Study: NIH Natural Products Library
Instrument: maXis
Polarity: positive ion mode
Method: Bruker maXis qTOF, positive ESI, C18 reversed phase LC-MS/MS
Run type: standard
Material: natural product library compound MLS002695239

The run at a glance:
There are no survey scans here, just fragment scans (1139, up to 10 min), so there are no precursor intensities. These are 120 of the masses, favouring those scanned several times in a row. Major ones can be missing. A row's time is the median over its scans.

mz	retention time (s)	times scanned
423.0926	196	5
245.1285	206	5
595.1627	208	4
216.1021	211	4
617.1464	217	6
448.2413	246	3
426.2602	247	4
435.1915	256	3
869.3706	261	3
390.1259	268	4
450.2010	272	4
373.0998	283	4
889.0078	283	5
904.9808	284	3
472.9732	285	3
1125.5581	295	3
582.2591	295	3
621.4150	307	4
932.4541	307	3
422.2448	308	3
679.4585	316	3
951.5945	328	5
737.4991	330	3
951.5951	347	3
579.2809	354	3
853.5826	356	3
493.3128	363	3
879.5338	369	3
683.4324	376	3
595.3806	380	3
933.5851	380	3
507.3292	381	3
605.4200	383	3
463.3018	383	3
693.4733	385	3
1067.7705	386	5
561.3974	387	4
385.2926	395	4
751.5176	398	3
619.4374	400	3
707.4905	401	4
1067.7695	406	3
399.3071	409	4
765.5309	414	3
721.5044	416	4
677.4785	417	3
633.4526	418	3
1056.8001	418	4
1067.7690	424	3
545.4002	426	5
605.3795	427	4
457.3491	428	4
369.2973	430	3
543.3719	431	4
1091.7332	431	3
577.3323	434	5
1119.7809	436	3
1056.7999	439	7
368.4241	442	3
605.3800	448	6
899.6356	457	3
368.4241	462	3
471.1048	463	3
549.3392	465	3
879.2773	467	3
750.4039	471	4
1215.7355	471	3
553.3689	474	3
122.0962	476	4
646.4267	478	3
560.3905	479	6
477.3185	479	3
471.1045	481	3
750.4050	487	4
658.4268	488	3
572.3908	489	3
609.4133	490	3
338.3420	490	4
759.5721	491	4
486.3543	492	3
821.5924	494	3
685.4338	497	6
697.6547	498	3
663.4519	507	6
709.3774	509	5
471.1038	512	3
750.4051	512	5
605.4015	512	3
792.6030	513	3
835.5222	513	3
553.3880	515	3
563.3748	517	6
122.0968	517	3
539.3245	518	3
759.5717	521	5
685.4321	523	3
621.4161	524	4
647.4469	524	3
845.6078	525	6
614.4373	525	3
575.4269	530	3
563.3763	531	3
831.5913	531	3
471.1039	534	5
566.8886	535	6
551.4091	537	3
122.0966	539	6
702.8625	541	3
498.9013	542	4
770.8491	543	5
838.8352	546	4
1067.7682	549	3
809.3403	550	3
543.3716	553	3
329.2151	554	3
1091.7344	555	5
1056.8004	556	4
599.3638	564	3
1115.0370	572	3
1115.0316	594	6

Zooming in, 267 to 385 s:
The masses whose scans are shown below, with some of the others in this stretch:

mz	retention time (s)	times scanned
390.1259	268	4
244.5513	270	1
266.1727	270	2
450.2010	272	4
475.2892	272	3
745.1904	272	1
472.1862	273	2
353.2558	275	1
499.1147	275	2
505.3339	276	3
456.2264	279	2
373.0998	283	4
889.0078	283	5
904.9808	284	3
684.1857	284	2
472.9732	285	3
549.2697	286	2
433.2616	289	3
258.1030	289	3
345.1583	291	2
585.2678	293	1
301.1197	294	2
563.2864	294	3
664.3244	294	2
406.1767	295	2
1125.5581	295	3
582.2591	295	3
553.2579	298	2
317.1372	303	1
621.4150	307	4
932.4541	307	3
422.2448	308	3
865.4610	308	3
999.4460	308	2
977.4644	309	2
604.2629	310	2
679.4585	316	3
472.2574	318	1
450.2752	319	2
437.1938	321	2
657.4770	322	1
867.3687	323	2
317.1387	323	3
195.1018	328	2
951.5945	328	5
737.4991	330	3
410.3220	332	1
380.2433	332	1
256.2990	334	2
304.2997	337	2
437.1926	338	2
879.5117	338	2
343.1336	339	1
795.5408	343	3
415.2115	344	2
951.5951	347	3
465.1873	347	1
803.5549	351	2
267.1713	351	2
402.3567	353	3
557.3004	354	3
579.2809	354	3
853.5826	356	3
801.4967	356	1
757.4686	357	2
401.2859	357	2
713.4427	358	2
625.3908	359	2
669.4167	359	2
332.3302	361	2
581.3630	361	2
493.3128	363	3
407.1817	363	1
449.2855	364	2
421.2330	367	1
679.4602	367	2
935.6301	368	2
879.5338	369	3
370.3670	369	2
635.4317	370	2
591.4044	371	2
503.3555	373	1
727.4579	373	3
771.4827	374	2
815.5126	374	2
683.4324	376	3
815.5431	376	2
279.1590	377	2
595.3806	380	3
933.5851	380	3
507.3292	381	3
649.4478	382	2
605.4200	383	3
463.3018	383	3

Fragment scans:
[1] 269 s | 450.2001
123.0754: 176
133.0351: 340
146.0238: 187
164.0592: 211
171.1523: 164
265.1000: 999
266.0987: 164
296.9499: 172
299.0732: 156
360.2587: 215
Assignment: Likely O=C(O)C1CCC(CNC(=O)C(Cc2ccccc2)n2c(=O)[nH]c3ccccc3c2=O)CC1 (C25H27N3O5, [M+H]+). Much of the strong signal is not assigned to this ion.

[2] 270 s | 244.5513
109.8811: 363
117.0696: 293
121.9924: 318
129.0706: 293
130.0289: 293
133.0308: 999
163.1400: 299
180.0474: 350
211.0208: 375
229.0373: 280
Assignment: Unknown.

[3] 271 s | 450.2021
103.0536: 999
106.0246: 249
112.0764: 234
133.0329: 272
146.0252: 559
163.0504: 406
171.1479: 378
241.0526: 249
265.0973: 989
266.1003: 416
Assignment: Likely O=C(O)C1CCC(CNC(=O)C(Cc2ccccc2)n2c(=O)[nH]c3ccccc3c2=O)CC1 (C25H27N3O5, [M+H]+). Confidence 0.72.
Fragment ions: m/z 103.0536 C8H7+ | m/z 112.0764 C6H10NO+ | m/z 163.0504 C8H7N2O2+ (*n1c(=O)[nH]c2ccccc2c1=O) | m/z 171.1479 C9H19N2O+ | m/z 265.0973 C16H13N2O2+ (*C(Cc1ccccc1)n1c(=O)[nH]c2ccccc2c1=O)
Chance of each structure for C25H27N3O5 [M+H]+: O=C(O)C1CCC(CNC(=O)C(Cc2ccccc2)n2c(=O)[nH]c3ccccc3c2=O)CC1, p=72% | none of these, p=28%

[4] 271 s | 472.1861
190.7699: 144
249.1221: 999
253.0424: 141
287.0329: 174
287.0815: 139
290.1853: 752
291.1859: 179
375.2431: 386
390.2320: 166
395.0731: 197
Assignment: Appears at about the same time as scan 1, and together they fit one molecule, C25H27N3O5, as [M+H]+ there and [M+Na]+ here. So this ion is probably C25H27N3NaO5+.

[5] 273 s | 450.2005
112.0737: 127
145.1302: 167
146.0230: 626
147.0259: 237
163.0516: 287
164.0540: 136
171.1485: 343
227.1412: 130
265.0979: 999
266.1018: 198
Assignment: Likely O=C(O)C1CCC(CNC(=O)C(Cc2ccccc2)n2c(=O)[nH]c3ccccc3c2=O)CC1 (C25H27N3O5, [M+H]+). Confidence 0.72.
Fragment ions: m/z 163.0516 C8H7N2O2+ (*n1c(=O)[nH]c2ccccc2c1=O) | m/z 171.1485 C9H19N2O+ | m/z 265.0979 C16H13N2O2+ (*C(Cc1ccccc1)n1c(=O)[nH]c2ccccc2c1=O)
Chance of each structure for C25H27N3O5 [M+H]+: O=C(O)C1CCC(CNC(=O)C(Cc2ccccc2)n2c(=O)[nH]c3ccccc3c2=O)CC1, p=72% | none of these, p=28%

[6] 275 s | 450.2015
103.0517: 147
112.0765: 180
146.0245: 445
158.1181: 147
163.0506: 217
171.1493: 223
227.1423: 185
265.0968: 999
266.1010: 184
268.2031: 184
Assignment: Likely formula C25H27N3O5 ([M+H]+, ion C25H28N3O5+). Confidence 0.99.
Fragment ions: m/z 103.0517 C3H7N2O2+ | m/z 112.0765 C6H10NO+ | m/z 158.1181 C8H16NO2+ | m/z 163.0506 C8H7N2O2+ | m/z 171.1493 C9H19N2O+ | m/z 265.0968 C16H13N2O2+
Chance of each structure for C25H27N3O5 [M+H]+: O=C(O)C1CCC(CNC(=O)C(Cc2ccccc2)n2c(=O)[nH]c3ccccc3c2=O)CC1, p=31% | none of these, p=69%

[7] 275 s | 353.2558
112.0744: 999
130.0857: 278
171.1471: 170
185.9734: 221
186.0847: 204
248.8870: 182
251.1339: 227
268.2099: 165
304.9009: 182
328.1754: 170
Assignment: Formula candidates: C23H33N2O+, score 0.08.

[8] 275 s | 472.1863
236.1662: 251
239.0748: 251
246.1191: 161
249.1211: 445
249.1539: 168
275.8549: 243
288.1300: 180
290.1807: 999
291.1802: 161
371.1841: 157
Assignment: Comes out with scan 1, and the two masses fit one molecule, C25H27N3O5, as [M+H]+ there and [M+Na]+ here. That would make the ion C25H27N3NaO5+.
Fragment ions: m/z 236.1662 C14H22NO2+ | m/z 288.1300 C13H19N3NaO3+

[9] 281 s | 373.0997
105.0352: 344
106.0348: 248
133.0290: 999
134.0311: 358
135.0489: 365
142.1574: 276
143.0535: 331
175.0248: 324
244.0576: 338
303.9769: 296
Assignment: Likely O=C1OC(N2C(=O)CCC2C(=O)Nc2ccc(F)c(F)c2)c2ccccc21 (C19H14F2N2O4, [M+H]+). Confidence 0.81. Likely class: Carboxylic acids and derivatives.
Fragment ions: m/z 244.0576 C14H8F2NO+
Chance of each structure for C19H14F2N2O4 [M+H]+: O=C1OC(N2C(=O)CCC2C(=O)Nc2ccc(F)c(F)c2)c2ccccc21, p=81% | O=C1OC(N2C(=O)CCC2C(=O)Nc2ccc(F)cc2F)c2ccccc21, p=4% | none of these, p=15%

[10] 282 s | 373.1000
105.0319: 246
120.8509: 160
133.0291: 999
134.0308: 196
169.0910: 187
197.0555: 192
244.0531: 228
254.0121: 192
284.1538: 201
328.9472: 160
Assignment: Likely O=C1OC(N2C(=O)CCC2C(=O)Nc2ccc(F)c(F)c2)c2ccccc21 (C19H14F2N2O4, [M+H]+). Confidence 0.72. Likely class: Carboxylic acids and derivatives.
Fragment ions: m/z 105.0319 C7H5O+ benzoyl | m/z 197.0555 C8H9N2O4+
Chance of each structure for C19H14F2N2O4 [M+H]+: O=C1OC(N2C(=O)CCC2C(=O)Nc2ccc(F)c(F)c2)c2ccccc21, p=72% | O=C1OC(N2C(=O)CCC2C(=O)Nc2ccc(F)cc2F)c2ccccc21, p=10% | none of these, p=18%

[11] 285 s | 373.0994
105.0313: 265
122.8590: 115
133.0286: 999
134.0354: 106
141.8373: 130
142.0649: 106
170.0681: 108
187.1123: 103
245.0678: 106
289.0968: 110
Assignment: Likely O=C1OC(N2C(=O)CCC2C(=O)Nc2ccc(F)c(F)c2)c2ccccc21 (C19H14F2N2O4, [M+H]+). Confidence 0.81. Likely class: Carboxylic acids and derivatives.
Fragment ions: m/z 105.0313 C2H5N2O3+
Chance of each structure for C19H14F2N2O4 [M+H]+: O=C1OC(N2C(=O)CCC2C(=O)Nc2ccc(F)c(F)c2)c2ccccc21, p=81% | none of these, p=19%

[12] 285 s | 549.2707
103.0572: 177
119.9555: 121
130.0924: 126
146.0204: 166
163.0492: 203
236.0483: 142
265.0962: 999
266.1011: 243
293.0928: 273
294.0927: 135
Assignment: Likely CC(C)C(NC(=O)C(Cc1ccccc1)n1c(=O)[nH]c2ccccc2c1=O)C(=O)NCC1CCC(C(=O)O)CC1 (C30H36N4O6, [M+H]+). Confidence 0.72. Likely class: Carboxylic acids and derivatives.
Fragment ions: m/z 146.0204 C3H4N3O4+ | m/z 163.0492 C8H7N2O2+ (*n1c(=O)[nH]c2ccccc2c1=O) | m/z 293.0928 C17H13N2O3+ (*C(=O)C(Cc1ccccc1)n1c(=O)[nH]c2ccccc2c1=O) | m/z 294.0927 C21H12NO+
Chance of each structure for C30H36N4O6 [M+H]+: CC(C)C(NC(=O)C(Cc1ccccc1)n1c(=O)[nH]c2ccccc2c1=O)C(=O)NCC1CCC(C(=O)O)CC1, p=72% | none of these, p=28%

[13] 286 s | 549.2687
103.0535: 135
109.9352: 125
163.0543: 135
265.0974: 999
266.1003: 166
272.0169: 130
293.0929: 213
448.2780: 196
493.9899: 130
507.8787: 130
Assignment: Likely CC(C)C(NC(=O)C(Cc1ccccc1)n1c(=O)[nH]c2ccccc2c1=O)C(=O)NCC1CCC(C(=O)O)CC1 (C30H36N4O6, [M+H]+). Confidence 0.72. Likely class: Carboxylic acids and derivatives.
Fragment ions: m/z 103.0535 C8H7+ | m/z 163.0543 C13H7+ | m/z 265.0974 C16H13N2O2+ (*C(Cc1ccccc1)n1c(=O)[nH]c2ccccc2c1=O) | m/z 293.0929 C17H13N2O3+ (*C(=O)C(Cc1ccccc1)n1c(=O)[nH]c2ccccc2c1=O)
Chance of each structure for C30H36N4O6 [M+H]+: CC(C)C(NC(=O)C(Cc1ccccc1)n1c(=O)[nH]c2ccccc2c1=O)C(=O)NCC1CCC(C(=O)O)CC1, p=72% | none of these, p=28%

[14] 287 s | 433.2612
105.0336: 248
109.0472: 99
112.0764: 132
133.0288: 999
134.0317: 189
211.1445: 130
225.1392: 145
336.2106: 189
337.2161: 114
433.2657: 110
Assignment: Likely CC(C)C(NC(=O)C1CCN(C(=O)C2CCCN2)CC1)C(=O)NCc1ccc(F)cc1 (C23H33FN4O3, [M+H]+). A better scan would help confirm this. Confidence 0.78.
Fragment ions: m/z 112.0764 C6H10NO+ | m/z 337.2161 C20H30FO3+ loss of C3H4N4 | m/z 433.2657 C23H34FN4O3+ precursor
Chance of each structure for C23H33FN4O3 [M+H]+: CC(C)C(NC(=O)C1CCN(C(=O)C2CCCN2)CC1)C(=O)NCc1ccc(F)cc1, p=78% | none of these, p=22%

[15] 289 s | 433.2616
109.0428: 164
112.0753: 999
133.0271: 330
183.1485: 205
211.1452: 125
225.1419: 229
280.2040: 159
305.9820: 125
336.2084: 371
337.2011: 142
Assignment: Likely CC(C)C(NC(=O)C1CCN(C(=O)C2CCCN2)CC1)C(=O)NCc1ccc(F)cc1 (C23H33FN4O3, [M+H]+). Confidence 0.83. Likely class: Carboxylic acids and derivatives.
Fragment ions: m/z 109.0428 C2H6FN2O2+ | m/z 112.0753 C6H10NO+ | m/z 183.1485 C10H19N2O+ (*C1CCN(C(=O)C2CCCN2)CC1)
Chance of each structure for C23H33FN4O3 [M+H]+: CC(C)C(NC(=O)C1CCN(C(=O)C2CCCN2)CC1)C(=O)NCc1ccc(F)cc1, p=83% | none of these, p=17%

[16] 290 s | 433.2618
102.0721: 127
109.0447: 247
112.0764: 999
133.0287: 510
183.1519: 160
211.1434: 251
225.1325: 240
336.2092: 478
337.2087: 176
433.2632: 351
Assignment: Likely CC(C)C(NC(=O)C1CCN(C(=O)C2CCCN2)CC1)C(=O)NCc1ccc(F)cc1 (C23H33FN4O3, [M+H]+). Confidence 0.83. Likely class: Carboxylic acids and derivatives.
Fragment ions: m/z 102.0721 C5H9FN+ | m/z 109.0447 C7H6F+ fluorobenzyl | m/z 112.0764 C6H10NO+ | m/z 183.1519 C10H19N2O+ (*C1CCN(C(=O)C2CCCN2)CC1) | m/z 337.2087 C22H26FN2+ | m/z 433.2632 C23H34FN4O3+ precursor
Chance of each structure for C23H33FN4O3 [M+H]+: CC(C)C(NC(=O)C1CCN(C(=O)C2CCCN2)CC1)C(=O)NCc1ccc(F)cc1, p=83% | none of these, p=17%

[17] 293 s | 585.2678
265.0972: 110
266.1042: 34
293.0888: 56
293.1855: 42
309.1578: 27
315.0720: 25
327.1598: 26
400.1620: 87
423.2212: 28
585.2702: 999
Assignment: Tentative composition C31H38N4NaO6+. Confidence 0.58.
Fragment ions: m/z 266.1042 C13H16NO5+ | m/z 585.2702 C31H38N4NaO6+ precursor

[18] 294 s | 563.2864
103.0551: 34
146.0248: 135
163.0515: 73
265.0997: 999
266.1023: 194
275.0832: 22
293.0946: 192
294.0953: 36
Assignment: The ion is C31H39N4O6+. Confidence 0.99. Likely class: Carboxylic acids and derivatives.
Fragment ions: m/z 163.0515 C8H7N2O2+

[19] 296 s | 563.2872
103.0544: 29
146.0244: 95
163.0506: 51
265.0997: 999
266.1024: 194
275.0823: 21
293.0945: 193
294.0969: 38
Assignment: The ion is C31H39N4O6+. Confidence 0.99. Likely class: Carboxylic acids and derivatives.
Fragment ions: m/z 163.0506 C8H7N2O2+

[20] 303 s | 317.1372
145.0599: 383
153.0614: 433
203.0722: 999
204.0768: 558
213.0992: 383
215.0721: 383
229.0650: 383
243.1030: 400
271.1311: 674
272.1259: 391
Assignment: Tentative composition C18H21O5+. Much of the strong signal is not assigned to this ion.

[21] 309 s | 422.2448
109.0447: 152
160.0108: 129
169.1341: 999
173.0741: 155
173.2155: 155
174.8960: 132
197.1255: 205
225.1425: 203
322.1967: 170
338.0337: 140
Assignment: Unknown.

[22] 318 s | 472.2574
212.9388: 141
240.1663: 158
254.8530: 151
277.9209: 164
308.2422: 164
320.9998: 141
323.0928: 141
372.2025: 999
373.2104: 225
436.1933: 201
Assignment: Formula candidates: C20H44NO7P2+, score 0.08.

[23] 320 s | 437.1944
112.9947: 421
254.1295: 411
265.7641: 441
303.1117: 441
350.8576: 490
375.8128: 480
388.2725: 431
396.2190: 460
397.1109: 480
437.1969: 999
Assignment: Tentative composition C24H30NaO6+. A better scan would help confirm this. Much of the strong signal is not assigned to this ion.

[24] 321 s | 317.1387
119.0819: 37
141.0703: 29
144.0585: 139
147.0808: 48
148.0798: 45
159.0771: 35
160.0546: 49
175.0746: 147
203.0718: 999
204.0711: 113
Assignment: Likely formula C18H20O5 ([M+H]+, ion C18H21O5+). Confidence 0.95. Likely class: Coumarins and derivatives.
Fragment ions: m/z 147.0808 C10H11O+ | m/z 175.0746 C11H11O2+ | m/z 203.0718 C12H11O3+

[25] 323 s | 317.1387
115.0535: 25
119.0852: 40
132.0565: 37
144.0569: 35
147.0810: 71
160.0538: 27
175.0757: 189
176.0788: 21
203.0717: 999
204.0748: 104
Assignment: Likely formula C18H20O5 ([M+H]+, ion C18H21O5+). Confidence 0.96. Likely class: Coumarins and derivatives.
Fragment ions: m/z 147.0810 C10H11O+ | m/z 175.0757 C11H11O2+ | m/z 203.0717 C12H11O3+

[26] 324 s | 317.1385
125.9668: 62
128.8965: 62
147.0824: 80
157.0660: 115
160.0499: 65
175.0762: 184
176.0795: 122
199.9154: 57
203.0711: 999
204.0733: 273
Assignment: Tentative composition C18H21O5+. Confidence 0.63.
Fragment ions: m/z 147.0824 C10H11O+ | m/z 157.0660 C11H9O+ | m/z 175.0762 C11H11O2+ | m/z 203.0711 C12H11O3+
Chance of each structure for C18H20O5 [M+H]+: CC(C)=CCOc1ccc2c(C)c(CC(=O)O)c(=O)oc2c1C, p=15% | none of these, p=85%

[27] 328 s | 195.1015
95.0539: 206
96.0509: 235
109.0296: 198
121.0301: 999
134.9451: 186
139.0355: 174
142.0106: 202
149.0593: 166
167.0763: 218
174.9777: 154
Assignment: Likely formula C11H14O3 ([M+H]+, ion C11H15O3+). Much of the strong signal is not assigned to this ion.

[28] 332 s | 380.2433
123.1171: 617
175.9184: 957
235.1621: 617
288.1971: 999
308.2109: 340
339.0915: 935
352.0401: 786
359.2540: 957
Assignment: Tentative composition C21H34NO5+. Much of the strong signal is not assigned to this ion.

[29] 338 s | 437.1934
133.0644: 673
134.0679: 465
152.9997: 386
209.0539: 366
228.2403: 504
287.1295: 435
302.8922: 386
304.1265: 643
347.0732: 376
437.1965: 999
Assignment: Tentative composition C24H30NaO6+. Another ion of the same compound would help confirm this. Much of the strong signal is not assigned to this ion.

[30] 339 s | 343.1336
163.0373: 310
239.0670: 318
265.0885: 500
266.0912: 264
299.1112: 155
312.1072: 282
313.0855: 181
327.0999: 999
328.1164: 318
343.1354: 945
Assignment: Precursor loses C6H6 to 265.0885.

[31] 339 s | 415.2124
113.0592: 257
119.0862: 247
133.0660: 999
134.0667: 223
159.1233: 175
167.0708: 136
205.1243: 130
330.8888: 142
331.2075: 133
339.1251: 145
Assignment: Tentative composition C24H31O6+. A better scan would help confirm this. Confidence 0.85.
Fragment ions: m/z 113.0592 C6H9O2+ | m/z 119.0862 C9H11+ | m/z 133.0660 C9H9O+ | m/z 167.0708 C9H11O3+ | m/z 205.1243 C13H17O2+
Chance of each structure: Schizandrin, COc1cc2c(c(OC)c1OC)-c1c(cc(OC)c(OC)c1OC)CC(C)(O)C(C)C2 as [M+H-H2O]+, p=6% | CCc1ccc(C2OC3COC(c4ccc(CC)cc4)OC3C(C(O)CO)O2)cc1 as [M+H]+, p=4% | Dimethyldibenzylidene sorbitol, Cc1ccc(C2OC3COC(c4ccc(C)c(C)c4)OC3C(C(O)CO)O2)cc1C as [M+H]+, p=4% | none of these, p=86%

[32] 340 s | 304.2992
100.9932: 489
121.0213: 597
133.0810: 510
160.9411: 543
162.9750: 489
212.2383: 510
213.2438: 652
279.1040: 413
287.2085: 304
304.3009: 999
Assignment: Tentative composition C21H38N+. Much of the strong signal is not assigned to this ion.

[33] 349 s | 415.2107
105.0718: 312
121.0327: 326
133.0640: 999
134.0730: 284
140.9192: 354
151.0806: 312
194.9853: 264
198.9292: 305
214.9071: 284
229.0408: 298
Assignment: Tentative composition C24H31O6+. A better scan would help confirm this. Much of the strong signal is not assigned to this ion.

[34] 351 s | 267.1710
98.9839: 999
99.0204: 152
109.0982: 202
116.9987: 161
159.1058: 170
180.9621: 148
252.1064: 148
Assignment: Likely formula C12H27O4P ([M+H]+, ion C12H28O4P+). Confidence 0.88. Likely class: Organic phosphoric acids and derivatives.
Fragment ions: m/z 98.9839 H4O4P+ | m/z 99.0204 CH8O3P+
Chance of each structure for C12H27O4P [M+H]+: Tributyl phosphate, CCCCOP(=O)(OCCCC)OCCCC, p=21% | none of these, p=79%

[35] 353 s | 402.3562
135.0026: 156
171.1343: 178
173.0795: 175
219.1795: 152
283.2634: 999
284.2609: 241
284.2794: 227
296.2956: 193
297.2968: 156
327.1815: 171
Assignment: Tentative composition C23H48NO4+. Confidence 0.64.
Fragment ions: m/z 173.0795 C8H13O4+ | m/z 283.2634 C18H35O2+ | m/z 284.2609 C17H34NO2+ | m/z 296.2956 C19H38NO+

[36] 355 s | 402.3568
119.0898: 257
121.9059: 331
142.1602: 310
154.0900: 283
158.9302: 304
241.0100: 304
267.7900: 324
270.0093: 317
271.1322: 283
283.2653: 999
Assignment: Tentative composition C23H48NO4+. A better scan would help confirm this. Much of the strong signal is not assigned to this ion.

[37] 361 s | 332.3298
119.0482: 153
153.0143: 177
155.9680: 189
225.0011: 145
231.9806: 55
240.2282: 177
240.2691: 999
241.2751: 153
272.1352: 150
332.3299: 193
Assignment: [M]+ of C23H42N; a weak lead is Benzyl-dimethyl-tetradecylammonium, CCCCCCCCCCCCCC[N+](C)(C)Cc1ccccc1 or something close to it.

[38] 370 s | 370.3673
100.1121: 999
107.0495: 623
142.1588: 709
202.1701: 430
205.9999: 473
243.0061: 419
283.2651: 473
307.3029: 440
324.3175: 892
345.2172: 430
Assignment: Tentative composition C23H48NO2+. Much of the strong signal is not assigned to this ion.

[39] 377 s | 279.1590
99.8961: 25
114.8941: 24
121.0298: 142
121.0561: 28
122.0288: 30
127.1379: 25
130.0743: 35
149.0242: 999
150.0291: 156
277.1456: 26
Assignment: Likely formula C16H22O4 ([M+H]+, ion C16H23O4+). Confidence 0.87. Likely class: Benzene and substituted derivatives. A better scan would help confirm this.
Fragment ions: m/z 121.0298 C7H5O2+ | m/z 149.0242 C8H5O3+
Chance of each structure for C16H22O4 [M+H]+: Dibutyl phthalate, CCCCOC(=O)c1ccccc1C(=O)OCCCC, p=35% | Diisobutyl phthalate, CC(C)COC(=O)c1ccccc1C(=O)OCC(C)C, p=5% | none of these, p=60%

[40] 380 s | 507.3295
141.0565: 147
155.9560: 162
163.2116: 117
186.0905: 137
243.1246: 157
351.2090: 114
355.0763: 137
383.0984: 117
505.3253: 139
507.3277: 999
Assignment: Tentative composition C29H47O7+. A better scan would help confirm this.

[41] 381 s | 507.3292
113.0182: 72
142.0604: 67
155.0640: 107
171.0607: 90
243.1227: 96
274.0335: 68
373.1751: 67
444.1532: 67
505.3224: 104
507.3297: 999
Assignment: Tentative composition C29H47O7+. A better scan would help confirm this.

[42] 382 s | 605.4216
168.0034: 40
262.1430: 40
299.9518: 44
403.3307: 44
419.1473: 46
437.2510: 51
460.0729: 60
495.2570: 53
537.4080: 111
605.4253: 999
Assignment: Tentative composition C30H62NaO10+. Another ion of the same compound would help confirm this.

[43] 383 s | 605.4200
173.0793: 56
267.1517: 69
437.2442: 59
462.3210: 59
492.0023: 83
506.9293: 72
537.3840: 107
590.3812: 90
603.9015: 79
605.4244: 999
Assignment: Tentative composition C30H62NaO10+. Another ion of the same compound would help confirm this.

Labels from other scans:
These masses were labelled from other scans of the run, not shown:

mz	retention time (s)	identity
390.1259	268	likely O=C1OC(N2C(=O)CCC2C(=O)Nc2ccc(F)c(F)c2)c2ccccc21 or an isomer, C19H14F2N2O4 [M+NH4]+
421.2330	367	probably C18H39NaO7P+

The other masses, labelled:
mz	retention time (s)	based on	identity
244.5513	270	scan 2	not assigned
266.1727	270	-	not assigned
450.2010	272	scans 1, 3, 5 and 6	likely O=C(O)C1CCC(CNC(=O)C(Cc2ccccc2)n2c(=O)[nH]c3ccccc3c2=O)CC1, C25H27N3O5 [M+H]+ (the spectrum may be mixed)
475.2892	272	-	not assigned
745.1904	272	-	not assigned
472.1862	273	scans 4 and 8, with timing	probably [M+Na]+ of the molecule that gives 450.2010 (C25H27N3O5)
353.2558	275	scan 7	not assigned
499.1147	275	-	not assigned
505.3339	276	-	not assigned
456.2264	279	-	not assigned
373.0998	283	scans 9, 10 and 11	likely O=C1OC(N2C(=O)CCC2C(=O)Nc2ccc(F)c(F)c2)c2ccccc21, C19H14F2N2O4 [M+H]+
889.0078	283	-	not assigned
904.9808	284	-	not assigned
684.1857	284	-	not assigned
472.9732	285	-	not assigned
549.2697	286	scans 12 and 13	likely CC(C)C(NC(=O)C(Cc1ccccc1)n1c(=O)[nH]c2ccccc2c1=O)C(=O)NCC1CCC(C(=O)O)CC1, C30H36N4O6 [M+H]+
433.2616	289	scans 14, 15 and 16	likely CC(C)C(NC(=O)C1CCN(C(=O)C2CCCN2)CC1)C(=O)NCc1ccc(F)cc1, C23H33FN4O3 [M+H]+
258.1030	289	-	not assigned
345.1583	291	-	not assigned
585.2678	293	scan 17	tentatively C31H38N4NaO6+
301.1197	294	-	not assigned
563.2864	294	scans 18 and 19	C31H39N4O6+
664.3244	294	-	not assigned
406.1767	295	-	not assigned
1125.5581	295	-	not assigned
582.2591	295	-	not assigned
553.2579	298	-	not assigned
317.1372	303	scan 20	tentatively C18H21O5+ (the spectrum may be mixed)
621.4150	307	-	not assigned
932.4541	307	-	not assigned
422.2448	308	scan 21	not assigned
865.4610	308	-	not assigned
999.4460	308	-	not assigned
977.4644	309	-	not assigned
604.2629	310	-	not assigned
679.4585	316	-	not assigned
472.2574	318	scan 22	not assigned
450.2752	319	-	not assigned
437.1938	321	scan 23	tentatively C24H30NaO6+ (the spectrum may be mixed)
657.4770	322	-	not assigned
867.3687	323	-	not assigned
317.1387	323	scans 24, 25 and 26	probably C18H20O5 [M+H]+
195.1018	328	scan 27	probably C11H14O3 [M+H]+ (the spectrum may be mixed)
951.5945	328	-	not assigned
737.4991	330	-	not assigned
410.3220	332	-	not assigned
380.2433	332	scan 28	tentatively C21H34NO5+ (the spectrum may be mixed)
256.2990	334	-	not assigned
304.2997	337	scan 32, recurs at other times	tentatively C21H38N+ (the spectrum may be mixed) (perhaps background, or a peak's tail)
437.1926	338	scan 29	tentatively C24H30NaO6+ (the spectrum may be mixed)
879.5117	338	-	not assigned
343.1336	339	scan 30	not assigned
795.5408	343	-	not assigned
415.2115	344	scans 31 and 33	tentatively C24H31O6+
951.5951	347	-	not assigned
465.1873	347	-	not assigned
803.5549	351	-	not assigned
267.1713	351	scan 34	probably C12H27O4P [M+H]+
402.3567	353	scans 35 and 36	tentatively C23H48NO4+
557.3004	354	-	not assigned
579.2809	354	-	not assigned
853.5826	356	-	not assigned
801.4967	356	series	probably an ethoxylated polymer, one of a series 44.026 Da apart in neutral mass
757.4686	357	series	probably an ethoxylated polymer, one of a series 44.026 Da apart in neutral mass
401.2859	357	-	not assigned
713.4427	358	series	probably an ethoxylated polymer, one of a series 44.026 Da apart in neutral mass
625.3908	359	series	probably an ethoxylated polymer, one of a series 44.026 Da apart in neutral mass
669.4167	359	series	probably an ethoxylated polymer, one of a series 44.026 Da apart in neutral mass
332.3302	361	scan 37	tentatively Benzyl-dimethyl-tetradecylammonium or an isomer, C23H42N [M]+, usually a lab contaminant
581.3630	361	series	probably an ethoxylated polymer, one of a series 44.026 Da apart in neutral mass
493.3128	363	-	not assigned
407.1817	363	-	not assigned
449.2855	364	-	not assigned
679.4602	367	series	probably an ethoxylated polymer, one of a series 44.026 Da apart in neutral mass
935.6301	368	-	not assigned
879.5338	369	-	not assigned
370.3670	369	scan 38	tentatively C23H48NO2+ (the spectrum may be mixed)
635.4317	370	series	probably an ethoxylated polymer, one of a series 44.026 Da apart in neutral mass
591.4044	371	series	probably an ethoxylated polymer, one of a series 44.026 Da apart in neutral mass
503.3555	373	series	probably an ethoxylated polymer, one of a series 44.026 Da apart in neutral mass
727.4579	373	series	probably an ethoxylated polymer, one of a series 44.026 Da apart in neutral mass
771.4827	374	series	probably an ethoxylated polymer, one of a series 44.026 Da apart in neutral mass
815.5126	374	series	probably an ethoxylated polymer, one of a series 44.026 Da apart in neutral mass
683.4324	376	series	probably an ethoxylated polymer, one of a series 44.026 Da apart in neutral mass
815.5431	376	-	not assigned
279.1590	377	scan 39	probably C16H22O4 [M+H]+
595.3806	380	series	probably an ethoxylated polymer, one of a series 44.026 Da apart in neutral mass
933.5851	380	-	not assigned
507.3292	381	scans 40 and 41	tentatively C29H47O7+, in a PEG-type series, so probably a contaminant
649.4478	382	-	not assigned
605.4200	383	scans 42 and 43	tentatively C30H62NaO10+
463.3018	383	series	probably an ethoxylated polymer, one of a series 44.026 Da apart in neutral mass

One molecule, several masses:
- At 272 s, 2 masses probably come from one molecule, likely O=C(O)C1CCC(CNC(=O)C(Cc2ccccc2)n2c(=O)[nH]c3ccccc3c2=O)CC1 (C25H27N3O5): 450.2010 [M+H]+ and 472.1862 [M+Na]+.